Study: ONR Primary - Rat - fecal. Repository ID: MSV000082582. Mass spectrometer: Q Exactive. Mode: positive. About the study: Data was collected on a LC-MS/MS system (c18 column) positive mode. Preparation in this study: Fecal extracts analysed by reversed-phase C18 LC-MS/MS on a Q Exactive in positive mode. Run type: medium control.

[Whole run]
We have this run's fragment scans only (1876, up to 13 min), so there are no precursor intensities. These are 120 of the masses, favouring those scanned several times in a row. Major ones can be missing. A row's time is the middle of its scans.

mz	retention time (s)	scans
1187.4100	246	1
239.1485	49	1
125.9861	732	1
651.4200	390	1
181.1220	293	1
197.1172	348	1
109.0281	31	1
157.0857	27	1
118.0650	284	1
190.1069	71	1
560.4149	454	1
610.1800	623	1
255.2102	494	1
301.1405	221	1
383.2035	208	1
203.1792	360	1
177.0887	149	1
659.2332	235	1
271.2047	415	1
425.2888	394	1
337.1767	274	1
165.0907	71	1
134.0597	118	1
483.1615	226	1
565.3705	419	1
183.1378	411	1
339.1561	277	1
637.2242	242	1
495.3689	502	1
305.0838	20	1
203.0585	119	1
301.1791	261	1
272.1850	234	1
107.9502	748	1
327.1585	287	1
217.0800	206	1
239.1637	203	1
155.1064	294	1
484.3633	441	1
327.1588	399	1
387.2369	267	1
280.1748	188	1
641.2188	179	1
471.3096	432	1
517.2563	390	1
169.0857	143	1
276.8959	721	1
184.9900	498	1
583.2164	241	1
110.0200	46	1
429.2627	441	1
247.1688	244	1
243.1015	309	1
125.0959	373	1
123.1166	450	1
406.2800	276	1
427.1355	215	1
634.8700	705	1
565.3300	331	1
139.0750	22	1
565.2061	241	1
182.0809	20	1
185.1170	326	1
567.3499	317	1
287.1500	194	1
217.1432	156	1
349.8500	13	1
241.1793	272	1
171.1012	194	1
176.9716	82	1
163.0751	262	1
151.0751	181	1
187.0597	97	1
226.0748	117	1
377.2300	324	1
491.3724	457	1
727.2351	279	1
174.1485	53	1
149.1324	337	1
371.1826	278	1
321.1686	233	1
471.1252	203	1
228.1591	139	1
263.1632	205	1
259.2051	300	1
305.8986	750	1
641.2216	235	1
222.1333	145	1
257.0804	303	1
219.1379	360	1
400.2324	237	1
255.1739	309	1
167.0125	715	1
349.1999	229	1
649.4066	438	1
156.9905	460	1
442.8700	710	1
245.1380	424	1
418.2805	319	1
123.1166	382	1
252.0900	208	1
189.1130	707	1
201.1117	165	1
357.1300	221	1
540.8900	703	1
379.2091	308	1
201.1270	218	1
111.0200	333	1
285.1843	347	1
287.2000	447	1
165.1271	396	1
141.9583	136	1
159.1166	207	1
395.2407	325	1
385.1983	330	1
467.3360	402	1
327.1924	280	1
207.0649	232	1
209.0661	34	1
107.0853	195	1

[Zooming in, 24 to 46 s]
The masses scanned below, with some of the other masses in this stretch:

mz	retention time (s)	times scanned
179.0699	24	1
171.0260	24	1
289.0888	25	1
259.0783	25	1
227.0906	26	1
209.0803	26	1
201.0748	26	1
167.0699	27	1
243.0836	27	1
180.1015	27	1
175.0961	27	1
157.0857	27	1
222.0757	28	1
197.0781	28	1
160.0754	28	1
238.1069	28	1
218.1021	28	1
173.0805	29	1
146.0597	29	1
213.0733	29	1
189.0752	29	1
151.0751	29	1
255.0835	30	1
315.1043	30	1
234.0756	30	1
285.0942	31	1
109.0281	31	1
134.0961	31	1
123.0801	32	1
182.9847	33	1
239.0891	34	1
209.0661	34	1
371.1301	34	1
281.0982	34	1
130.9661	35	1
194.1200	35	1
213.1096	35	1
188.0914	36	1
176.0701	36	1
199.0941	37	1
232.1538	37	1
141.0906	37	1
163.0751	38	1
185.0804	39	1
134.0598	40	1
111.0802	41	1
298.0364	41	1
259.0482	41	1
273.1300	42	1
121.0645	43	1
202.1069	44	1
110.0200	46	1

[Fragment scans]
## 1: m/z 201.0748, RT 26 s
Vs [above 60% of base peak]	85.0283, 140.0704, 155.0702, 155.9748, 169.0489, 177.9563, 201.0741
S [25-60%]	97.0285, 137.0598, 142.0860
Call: Neutral losses: CH4O to 169.0489, CH2O2 to 155.0702, CH2O2 + H2O to 137.0598. Low-mass fragments fit 155.0702 C8H11O3+, 140.0704 C7H10NO2+, 137.0598 C8H9O2+, 97.0285 C5H5O2+, 85.0283 C4H5O2+. No formula scored well. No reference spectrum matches.

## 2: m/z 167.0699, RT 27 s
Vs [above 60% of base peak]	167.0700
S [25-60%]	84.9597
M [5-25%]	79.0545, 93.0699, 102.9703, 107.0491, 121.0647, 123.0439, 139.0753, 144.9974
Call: C9H11O3+; most likely C9H10O3 as [M+H]+. No structure assigned. (p = 0.71).
Fragment ions:
  79.0545 = C6H7+ (loss of C3H4O3)
  93.0699 = C7H9+ (loss of C2H2O3)
  107.0491 = C7H7O+ (loss of C2H4O2)
  121.0647 = C8H9O+ (loss of CH2O2)
  123.0439 = C7H7O2+ (loss of C2H4O)
  139.0753 = C8H11O2+ (loss of CO)
  167.0700 = C9H11O3+ (precursor)

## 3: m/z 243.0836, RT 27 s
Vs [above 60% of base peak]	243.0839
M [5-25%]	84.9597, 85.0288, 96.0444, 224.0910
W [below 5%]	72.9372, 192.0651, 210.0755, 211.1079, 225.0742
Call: Ion formula C9H16NaO6+; adduct and structure open. Another ion of the same compound would help confirm this.

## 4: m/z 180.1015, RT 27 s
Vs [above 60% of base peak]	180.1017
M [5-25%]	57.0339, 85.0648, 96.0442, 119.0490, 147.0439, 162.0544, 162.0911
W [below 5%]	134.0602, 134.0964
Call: C10H14NO2+; most likely C10H13NO2 as [M+H]+. No structure assigned. (p = 0.85).
Possible structures for C10H13NO2 [M+H]+ (probability):
  fusaric acid, CCCCc1ccc(C(=O)O)nc1 0.46
  something else 0.54
Fragment ions:
  57.0339 = C3H5O+ (loss of C7H9NO)
  85.0648 = C5H9O+ (loss of C5H5NO)
  96.0442 = C5H6NO+ (loss of C5H8O)
  119.0490 = C8H7O+ (loss of C2H7NO)
  134.0602 = C8H8NO+ (loss of C2H6O)
  134.0964 = C9H12N+ (loss of CH2O2)
  162.0911 = C10H12NO+ (loss of H2O)
  180.1017 = C10H14NO2+ (precursor)

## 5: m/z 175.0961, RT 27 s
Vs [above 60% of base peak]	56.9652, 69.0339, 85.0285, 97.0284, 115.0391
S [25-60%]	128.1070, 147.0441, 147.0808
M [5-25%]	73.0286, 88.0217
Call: Low-mass fragments fit 115.0391 C5H7O3+, 85.0285 C4H5O2+, 73.0286 C3H5O2+, 69.0339 C4H5O+. No formula scored well. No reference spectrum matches.

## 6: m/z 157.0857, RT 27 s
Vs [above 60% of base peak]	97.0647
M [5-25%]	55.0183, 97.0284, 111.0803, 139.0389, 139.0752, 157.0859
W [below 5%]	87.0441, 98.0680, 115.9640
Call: Ion formula C8H13O3+; adduct and structure open. (p = 1.00).
Fragment ions:
  55.0183 = C3H3O+ (loss of C5H10O2)
  87.0441 = C4H7O2+ (loss of C4H6O)
  97.0284 = C5H5O2+ (loss of C3H8O)
  97.0647 = C6H9O+ (loss of C2H4O2)
  111.0803 = C7H11O+ (loss of CH2O2)
  139.0752 = C8H11O2+ (loss of H2O)
  157.0859 = C8H13O3+ (precursor)

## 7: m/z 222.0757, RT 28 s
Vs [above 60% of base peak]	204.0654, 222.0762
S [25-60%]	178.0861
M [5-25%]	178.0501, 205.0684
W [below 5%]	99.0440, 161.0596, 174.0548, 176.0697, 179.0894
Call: Ion formula C11H12NO4+; adduct and structure open. (p = 1.00).
Fragment ions:
  99.0440 = C5H7O2+ (loss of C6H5NO2)
  161.0596 = C10H9O2+ (loss of CH3NO2)
  174.0548 = C10H8NO2+ (loss of CH4O2)
  176.0697 = C10H10NO2+ (loss of CH2O2)
  178.0501 = C9H8NO3+ (loss of C2H4O)
  178.0861 = C10H12NO2+ (loss of CO2)
  204.0654 = C11H10NO3+ (loss of H2O)
  222.0762 = C11H12NO4+ (precursor)

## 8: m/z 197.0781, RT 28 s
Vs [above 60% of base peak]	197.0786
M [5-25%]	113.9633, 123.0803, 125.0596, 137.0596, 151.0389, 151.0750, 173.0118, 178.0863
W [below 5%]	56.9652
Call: Ion formula C8H14NaO4+; adduct and structure open. Another ion of the same compound would help confirm this.

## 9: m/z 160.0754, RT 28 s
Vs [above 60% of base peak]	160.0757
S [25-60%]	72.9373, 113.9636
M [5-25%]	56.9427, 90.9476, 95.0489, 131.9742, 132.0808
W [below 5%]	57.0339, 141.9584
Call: Ion formula C10H10NO+; adduct and structure open. This scan alone may not settle the call.

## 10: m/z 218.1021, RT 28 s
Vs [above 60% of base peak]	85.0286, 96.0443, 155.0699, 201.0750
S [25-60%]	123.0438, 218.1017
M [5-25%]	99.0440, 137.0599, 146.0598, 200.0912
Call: Ion formula C9H16NO5+; adduct and structure open. (p = 0.98).
Fragment ions:
  85.0286 = C4H5O2+ (loss of C5H11NO3)
  96.0443 = C5H6NO+ (loss of C4H10O4)
  99.0440 = C5H7O2+ (loss of C4H9NO3)
  123.0438 = C7H7O2+
  137.0599 = C8H9O2+
  146.0598 = C9H8NO+
  155.0699 = C8H11O3+ (loss of CH5NO2)
  200.0912 = C9H14NO4+ (loss of H2O)
  201.0750 = C9H13O5+ (loss of NH3)
  218.1017 = C9H16NO5+ (precursor)

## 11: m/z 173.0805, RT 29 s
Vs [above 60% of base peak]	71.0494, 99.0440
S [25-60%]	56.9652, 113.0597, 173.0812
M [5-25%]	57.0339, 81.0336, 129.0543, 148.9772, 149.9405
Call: Ion formula C8H13O4+; adduct and structure open. (p = 1.00).
Fragment ions:
  57.0339 = C3H5O+ (loss of C5H8O3)
  71.0494 = C4H7O+ (loss of C4H6O3)
  81.0336 = C5H5O+ (loss of C3H8O3)
  99.0440 = C5H7O2+ (loss of C3H6O2)
  113.0597 = C6H9O2+ (loss of C2H4O2)
  129.0543 = C6H9O3+ (loss of C2H4O)
  173.0812 = C8H13O4+ (precursor)

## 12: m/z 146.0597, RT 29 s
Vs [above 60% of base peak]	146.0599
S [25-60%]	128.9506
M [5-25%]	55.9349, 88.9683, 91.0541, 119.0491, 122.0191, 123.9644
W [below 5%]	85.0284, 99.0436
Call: Ion formula C9H8NO+; adduct and structure open.

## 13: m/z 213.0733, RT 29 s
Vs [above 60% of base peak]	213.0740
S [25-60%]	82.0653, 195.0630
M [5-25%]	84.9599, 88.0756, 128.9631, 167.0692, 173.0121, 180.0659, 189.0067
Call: Neutral losses: H2O to 195.0630, CH2O2 to 167.0692. Low-mass fragments fit 82.0653 C5H8N+. No formula scored well. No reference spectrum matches.

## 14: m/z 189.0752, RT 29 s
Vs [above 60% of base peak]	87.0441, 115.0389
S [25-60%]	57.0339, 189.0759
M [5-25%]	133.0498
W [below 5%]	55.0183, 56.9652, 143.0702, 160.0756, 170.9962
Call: Ion formula C8H13O5+; adduct and structure open. (p = 0.99).
Fragment ions:
  57.0339 = C3H5O+ (loss of C5H8O4)
  87.0441 = C4H7O2+ (loss of C4H6O3)
  115.0389 = C5H7O3+ (loss of C3H6O2)
  133.0498 = C5H9O4+ (loss of C3H4O)
  143.0702 = C7H11O3+ (loss of CH2O2)
  189.0759 = C8H13O5+ (precursor)

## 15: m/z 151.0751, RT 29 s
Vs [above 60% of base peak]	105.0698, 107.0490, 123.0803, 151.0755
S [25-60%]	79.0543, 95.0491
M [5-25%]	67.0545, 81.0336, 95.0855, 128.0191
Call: Ion formula C9H11O2+; adduct and structure open. (p = 1.00).
Fragment ions:
  67.0545 = C5H7+ (loss of C4H4O2)
  79.0543 = C6H7+ (loss of C3H4O2)
  81.0336 = C5H5O+ (loss of C4H6O)
  95.0491 = C6H7O+ (loss of C3H4O)
  95.0855 = C7H11+ (loss of C2O2)
  105.0698 = C8H9+ (loss of CH2O2)
  107.0490 = C7H7O+ (loss of C2H4O)
  123.0803 = C8H11O+ (loss of CO)
  151.0755 = C9H11O2+ (precursor)

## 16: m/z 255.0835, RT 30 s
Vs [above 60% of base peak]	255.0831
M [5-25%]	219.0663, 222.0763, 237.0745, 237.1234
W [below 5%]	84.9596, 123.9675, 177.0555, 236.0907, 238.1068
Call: Best ion formula, uncertain: C10H16NaO6+.

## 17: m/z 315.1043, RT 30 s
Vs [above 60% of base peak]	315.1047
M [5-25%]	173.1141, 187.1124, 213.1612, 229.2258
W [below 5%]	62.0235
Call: Best ion formula, uncertain: C18H19O3S+. (p = 0.54).
Possible structures for C18H22O5S [M+H-2H2O]+ (probability):
  Estrone sulfate, CC12CCC3c4ccc(OS(=O)(=O)O)cc4CCC3C1CCC2=O 0.11
  something else 0.89
Fragment ions:
  187.1124 = C13H15O+ (loss of C5H4O2S)
  315.1047 = C18H19O3S+ (precursor)

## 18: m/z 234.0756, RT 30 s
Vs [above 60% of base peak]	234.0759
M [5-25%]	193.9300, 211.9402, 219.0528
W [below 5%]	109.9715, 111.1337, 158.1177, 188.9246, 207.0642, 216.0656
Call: C12H12NO4+; most likely C12H11NO4 as [M+H]+. No structure assigned. (p = 0.91).
Fragment ions:
  207.0642 = C11H11O4+ (loss of HCN)
  216.0656 = C12H10NO3+ (loss of H2O)
  219.0528 = C11H9NO4+•
  234.0759 = C12H12NO4+ (precursor)

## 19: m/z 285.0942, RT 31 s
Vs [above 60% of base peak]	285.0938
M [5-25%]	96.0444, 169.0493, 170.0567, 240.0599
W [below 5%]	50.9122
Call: Best ion formula, uncertain: C11H18NaO7+. Another ion of the same compound would help confirm this. (p = 0.85).
Fragment ions:
  169.0493 = C8H9O4+
  170.0567 = C8H10O4+•
  285.0938 = C11H18NaO7+ (precursor)

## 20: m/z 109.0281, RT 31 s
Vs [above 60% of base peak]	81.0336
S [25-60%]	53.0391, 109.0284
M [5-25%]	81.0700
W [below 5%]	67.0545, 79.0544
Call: Ion formula C6H5O2+; adduct and structure open. (p = 1.00).
Possible structures (probability):
  1,4-benzoquinone, O=C1C=CC(=O)C=C1 as [M+H]+ 0.27
  5-Hydroxymethyl-2-furancarboxaldehyde, O=Cc1ccc(CO)o1 as [M+H-H2O]+ 0.10
  1,2-Benzoquinone, O=C1C=CC=CC1=O as [M+H]+ 0.06
  something else 0.57
Fragment ions:
  53.0391 = C4H5+ (loss of C2O2)
  81.0336 = C5H5O+ (loss of CO)
  109.0284 = C6H5O2+ (precursor)

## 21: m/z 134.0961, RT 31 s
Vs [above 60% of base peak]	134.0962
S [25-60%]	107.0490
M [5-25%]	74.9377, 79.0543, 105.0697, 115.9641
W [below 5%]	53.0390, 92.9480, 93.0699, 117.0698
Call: Ion formula C9H12N+; adduct and structure open.

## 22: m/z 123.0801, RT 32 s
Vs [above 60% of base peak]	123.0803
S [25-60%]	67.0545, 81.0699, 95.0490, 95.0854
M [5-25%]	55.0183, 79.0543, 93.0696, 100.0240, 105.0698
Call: Ion formula C8H11O+; adduct and structure open. (p = 1.00).
Fragment ions:
  55.0183 = C3H3O+ (loss of C5H8)
  67.0545 = C5H7+ (loss of C3H4O)
  79.0543 = C6H7+ (loss of C2H4O)
  81.0699 = C6H9+ (loss of C2H2O)
  93.0696 = C7H9+ (loss of CH2O)
  95.0490 = C6H7O+ (loss of C2H4)
  95.0854 = C7H11+ (loss of CO)
  105.0698 = C8H9+ (loss of H2O)
  123.0803 = C8H11O+ (precursor)

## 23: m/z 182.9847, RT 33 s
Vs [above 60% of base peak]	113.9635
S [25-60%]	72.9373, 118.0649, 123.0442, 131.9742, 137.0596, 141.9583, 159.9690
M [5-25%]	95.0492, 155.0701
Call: Likely iron adduct ion: FeC5H7N2O2+. This scan alone may not settle the call. (p = 0.86)

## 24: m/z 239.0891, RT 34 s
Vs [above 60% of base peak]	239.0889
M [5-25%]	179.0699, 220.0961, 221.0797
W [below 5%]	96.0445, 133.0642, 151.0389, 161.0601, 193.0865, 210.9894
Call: Neutral losses: H2O to 221.0797. Low-mass fragments fit 133.0642 C9H9O+, 96.0445 C5H6NO+. No formula scored well. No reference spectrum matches.

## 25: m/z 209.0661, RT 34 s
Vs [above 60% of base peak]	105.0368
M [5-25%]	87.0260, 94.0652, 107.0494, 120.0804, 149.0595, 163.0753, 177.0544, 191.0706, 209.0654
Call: Best ion formula, uncertain: C8H17O2S2+. (p = 0.51).
Fragment ions:
  87.0260 = C4H7S+ (loss of C4H10O2S)
  105.0368 = C4H9OS+ (loss of C4H8OS)
  107.0494 = C7H7O+
  209.0654 = C8H17O2S2+ (precursor)

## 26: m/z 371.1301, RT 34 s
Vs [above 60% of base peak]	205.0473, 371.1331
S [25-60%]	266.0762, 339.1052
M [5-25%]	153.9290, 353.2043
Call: Neutral losses: CH4O to 339.1052. Formula candidates: C15H24NaO9+ 0.26. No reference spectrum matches.

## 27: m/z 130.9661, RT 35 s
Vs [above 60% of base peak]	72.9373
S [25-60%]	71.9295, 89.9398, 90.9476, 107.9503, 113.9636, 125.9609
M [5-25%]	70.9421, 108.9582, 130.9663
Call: Likely inorganic or metal-containing ion. (p = 0.80)

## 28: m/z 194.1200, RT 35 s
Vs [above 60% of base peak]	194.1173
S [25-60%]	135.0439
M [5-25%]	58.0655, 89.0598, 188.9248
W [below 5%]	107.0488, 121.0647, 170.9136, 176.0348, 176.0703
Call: C11H16NO2+; most likely C11H15NO2 as [M+H]+. No structure assigned. (p = 0.87).
Possible structures for C11H15NO2 [M+H]+ (probability):
  Butyl 4-aminobenzoate, CCCCOC(=O)c1ccc(N)cc1 0.26
  pentyl pyridine-4-carboxylate, CCCCCOC(=O)c1ccncc1 0.07
  something else 0.67
Fragment ions:
  58.0655 = C3H8N+ (loss of C8H8O2)
  135.0439 = C8H7O2+ (loss of C3H9N)
  194.1173 = C11H16NO2+ (precursor)

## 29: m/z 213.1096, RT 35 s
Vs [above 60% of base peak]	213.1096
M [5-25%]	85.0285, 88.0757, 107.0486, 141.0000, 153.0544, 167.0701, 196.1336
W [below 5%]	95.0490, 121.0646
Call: Low-mass fragments fit 153.0544 C8H9O3+, 88.0757 C4H10NO+. No formula scored well. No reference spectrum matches.

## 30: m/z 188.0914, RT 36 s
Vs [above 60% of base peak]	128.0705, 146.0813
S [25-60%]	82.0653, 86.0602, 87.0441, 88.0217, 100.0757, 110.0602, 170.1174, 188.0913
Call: Ion formula C8H14NO4+; adduct and structure open. (p = 0.99).
Fragment ions:
  82.0653 = C5H8N+ (loss of C3H6O4)
  86.0602 = C4H8NO+ (loss of C4H6O3)
  87.0441 = C4H7O2+ (loss of C4H7NO2)
  100.0757 = C5H10NO+ (loss of C3H4O3)
  110.0602 = C6H8NO+ (loss of C2H6O3)
  128.0705 = C6H10NO2+ (loss of C2H4O2)
  146.0813 = C6H12NO3+ (loss of C2H2O)
  188.0913 = C8H14NO4+ (precursor)

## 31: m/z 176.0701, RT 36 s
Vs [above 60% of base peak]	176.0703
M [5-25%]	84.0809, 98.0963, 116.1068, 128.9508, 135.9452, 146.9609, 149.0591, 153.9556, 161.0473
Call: Ion formula C10H10NO2+; adduct and structure open. This scan alone may not settle the call.

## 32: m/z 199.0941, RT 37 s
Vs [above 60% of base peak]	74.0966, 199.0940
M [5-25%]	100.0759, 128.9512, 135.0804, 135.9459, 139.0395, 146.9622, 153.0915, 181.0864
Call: No formula scored well. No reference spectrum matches.

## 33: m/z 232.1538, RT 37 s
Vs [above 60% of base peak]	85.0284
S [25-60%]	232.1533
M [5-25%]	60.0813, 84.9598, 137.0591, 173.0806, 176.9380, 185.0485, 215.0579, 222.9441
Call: Level 3: CAR 4:0 | C11H21NO4 | [M+H]+.
Fragment ions:
  60.0813 = C3H10N+ (loss of C8H12O4)
  85.0284 = C4H5O2+ (loss of C7H17NO2)
  137.0591 = C8H9O2+
  173.0806 = C8H13O4+ (loss of C3H9N)
  232.1533 = C11H22NO4+ (precursor)

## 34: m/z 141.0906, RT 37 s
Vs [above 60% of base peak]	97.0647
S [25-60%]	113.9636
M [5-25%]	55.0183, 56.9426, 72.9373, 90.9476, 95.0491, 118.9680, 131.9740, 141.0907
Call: Ion formula C8H13O2+; adduct and structure open. (p = 1.00).
Possible structures for C8H12O2 [M+H]+ (probability):
  ethenyl hex-2-enoate, C=COC(=O)C=CCCC 0.23
  6-ethenoxyhex-1-en-3-one, C=COCCCC(=O)C=C 0.07
  CCCC=CC(=O)CC=O (in silico) 0.05
  5-oxooct-6-enal, CC=CC(=O)CCCC=O 0.04
  ethenyl 4-methylpent-2-enoate, C=COC(=O)C=CC(C)C 0.04
  something else 0.57
Fragment ions:
  55.0183 = C3H3O+ (loss of C5H10O)
  95.0491 = C6H7O+ (loss of C2H6O)
  97.0647 = C6H9O+ (loss of C2H4O)
  141.0907 = C8H13O2+ (precursor)

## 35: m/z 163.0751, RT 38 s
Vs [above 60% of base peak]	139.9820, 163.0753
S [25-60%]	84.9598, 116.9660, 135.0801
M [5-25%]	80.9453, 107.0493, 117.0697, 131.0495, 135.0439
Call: Ion formula C10H11O2+; adduct and structure open.

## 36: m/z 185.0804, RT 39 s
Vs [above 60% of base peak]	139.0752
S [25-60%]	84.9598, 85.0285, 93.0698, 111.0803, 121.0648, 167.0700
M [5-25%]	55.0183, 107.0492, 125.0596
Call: C9H13O4+; most likely C9H12O4 as [M+H]+. No structure assigned. (p = 0.86).
Fragment ions:
  55.0183 = C3H3O+ (loss of C6H10O3)
  85.0285 = C4H5O2+ (loss of C5H8O2)
  93.0698 = C7H9+ (loss of C2H4O4)
  107.0492 = C7H7O+ (loss of C2H6O3)
  111.0803 = C7H11O+ (loss of C2H2O3)
  121.0648 = C8H9O+ (loss of CH2O2 + H2O)
  125.0596 = C7H9O2+ (loss of C2H4O2)
  139.0752 = C8H11O2+ (loss of CH2O2)
  167.0700 = C9H11O3+ (loss of H2O)

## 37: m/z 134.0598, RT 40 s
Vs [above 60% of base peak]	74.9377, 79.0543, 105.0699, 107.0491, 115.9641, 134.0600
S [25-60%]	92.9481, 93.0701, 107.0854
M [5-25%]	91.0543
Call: C8H8NO+; most likely C8H7NO as [M+H]+. No structure assigned.

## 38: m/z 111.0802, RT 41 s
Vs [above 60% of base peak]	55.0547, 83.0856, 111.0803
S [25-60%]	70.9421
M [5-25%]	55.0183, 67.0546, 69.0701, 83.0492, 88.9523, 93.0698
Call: Ion formula C7H11O+; adduct and structure open. (p = 1.00).
Fragment ions:
  55.0183 = C3H3O+ (loss of C4H8)
  55.0547 = C4H7+ (loss of C3H4O)
  67.0546 = C5H7+ (loss of C2H4O)
  69.0701 = C5H9+ (loss of C2H2O)
  83.0492 = C5H7O+ (loss of C2H4)
  83.0856 = C6H11+ (loss of CO)
  93.0698 = C7H9+ (loss of H2O)
  111.0803 = C7H11O+ (precursor)

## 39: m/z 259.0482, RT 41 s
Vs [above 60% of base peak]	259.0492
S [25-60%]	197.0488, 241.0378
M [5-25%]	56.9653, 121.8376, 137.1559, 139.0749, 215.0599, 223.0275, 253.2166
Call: Neutral losses: H2O to 241.0378, 2 H2O to 223.0275, CO2 to 215.0599. No formula scored well. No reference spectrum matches.

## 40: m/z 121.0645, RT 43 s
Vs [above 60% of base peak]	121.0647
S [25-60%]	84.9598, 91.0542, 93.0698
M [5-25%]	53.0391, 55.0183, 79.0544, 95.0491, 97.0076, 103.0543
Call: Ion formula C8H9O+; adduct and structure open. (p = 1.00).
Fragment ions:
  53.0391 = C4H5+ (loss of C4H4O)
  55.0183 = C3H3O+ (loss of C5H6)
  79.0544 = C6H7+ (loss of C2H2O)
  91.0542 = C7H7+ (loss of CH2O)
  93.0698 = C7H9+ (loss of CO)
  95.0491 = C6H7O+ (loss of C2H2)
  103.0543 = C8H7+ (loss of H2O)
  121.0647 = C8H9O+ (precursor)

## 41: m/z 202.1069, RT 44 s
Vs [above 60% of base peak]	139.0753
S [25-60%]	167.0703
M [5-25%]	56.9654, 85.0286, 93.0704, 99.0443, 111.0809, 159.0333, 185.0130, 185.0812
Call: C9H16NO4+; most likely C9H12O4 as [M+NH4]+. No structure assigned. (p = 0.93).
Possible structures for C9H12O4 [M+NH4]+ (probability):
  6-(5-oxooxolan-2-yl)oxan-2-one, O=C1CCCC(C2CCC(=O)O2)O1 0.07
  CC1(C2CCC(=O)O2)CCC(=O)O1 (in silico) 0.03
  something else 0.90
Fragment ions:
  85.0286 = C4H5O2+ (loss of C5H11NO2)
  93.0704 = C7H9+ (loss of C2H7NO4)
  99.0443 = C5H7O2+ (loss of C4H9NO2)
  111.0809 = C7H11O+ (loss of C2H5NO3)
  139.0753 = C8H11O2+ (loss of CH5NO2)
  167.0703 = C9H11O3+ (loss of H2O + NH3)
  185.0812 = C9H13O4+ (loss of NH3)

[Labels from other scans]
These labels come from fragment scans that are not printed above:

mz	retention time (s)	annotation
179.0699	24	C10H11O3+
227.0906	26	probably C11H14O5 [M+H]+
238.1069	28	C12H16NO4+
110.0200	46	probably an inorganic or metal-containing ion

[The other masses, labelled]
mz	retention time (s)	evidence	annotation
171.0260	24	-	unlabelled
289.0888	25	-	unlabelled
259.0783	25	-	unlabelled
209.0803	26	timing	probably [M+H-H2O]+ of the molecule that gives 227.0906 (C11H14O5)
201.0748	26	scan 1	unlabelled
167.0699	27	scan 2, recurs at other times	probably C9H10O3 [M+H]+ (perhaps background, or a peak's tail)
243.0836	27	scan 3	probably C9H16NaO6+
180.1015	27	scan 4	probably C10H13NO2 [M+H]+
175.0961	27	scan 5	unlabelled
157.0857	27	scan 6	C8H13O3+
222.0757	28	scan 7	C11H12NO4+
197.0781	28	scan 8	probably C8H14NaO4+
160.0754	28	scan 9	probably C10H10NO+
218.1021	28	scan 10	C9H16NO5+
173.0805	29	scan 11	C8H13O4+
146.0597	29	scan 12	probably C9H8NO+
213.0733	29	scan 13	unlabelled
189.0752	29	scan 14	C8H13O5+
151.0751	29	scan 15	C9H11O2+
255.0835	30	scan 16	tentatively C10H16NaO6+
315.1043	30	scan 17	tentatively C18H19O3S+
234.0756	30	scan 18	probably C12H11NO4 [M+H]+
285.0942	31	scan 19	tentatively C11H18NaO7+
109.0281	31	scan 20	C6H5O2+
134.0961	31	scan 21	probably C9H12N+
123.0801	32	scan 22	C8H11O+
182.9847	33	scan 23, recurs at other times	probably an iron adduct ion (perhaps background, or a peak's tail)
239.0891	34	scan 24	unlabelled
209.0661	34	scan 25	tentatively C8H17O2S2+
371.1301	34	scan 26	unlabelled
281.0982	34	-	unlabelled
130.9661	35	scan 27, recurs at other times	probably an inorganic or metal-containing ion (perhaps background, or a peak's tail)
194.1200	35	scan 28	probably C11H15NO2 [M+H]+
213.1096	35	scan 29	unlabelled
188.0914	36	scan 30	C8H14NO4+
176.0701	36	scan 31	probably C10H10NO2+
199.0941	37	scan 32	unlabelled
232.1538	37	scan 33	CAR 4:0, C11H21NO4 [M+H]+
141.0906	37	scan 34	C8H13O2+
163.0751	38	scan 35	probably C10H11O2+
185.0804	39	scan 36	probably C9H12O4 [M+H]+
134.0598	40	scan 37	probably C8H7NO [M+H]+
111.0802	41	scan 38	C7H11O+
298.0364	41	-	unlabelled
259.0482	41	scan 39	unlabelled
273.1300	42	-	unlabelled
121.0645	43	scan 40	C8H9O+
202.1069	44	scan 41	probably C9H12O4 [M+NH4]+

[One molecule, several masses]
- At 26 s, 2 masses probably come from one molecule, C11H14O5: 227.0906 [M+H]+ and 209.0803 [M+H-H2O]+.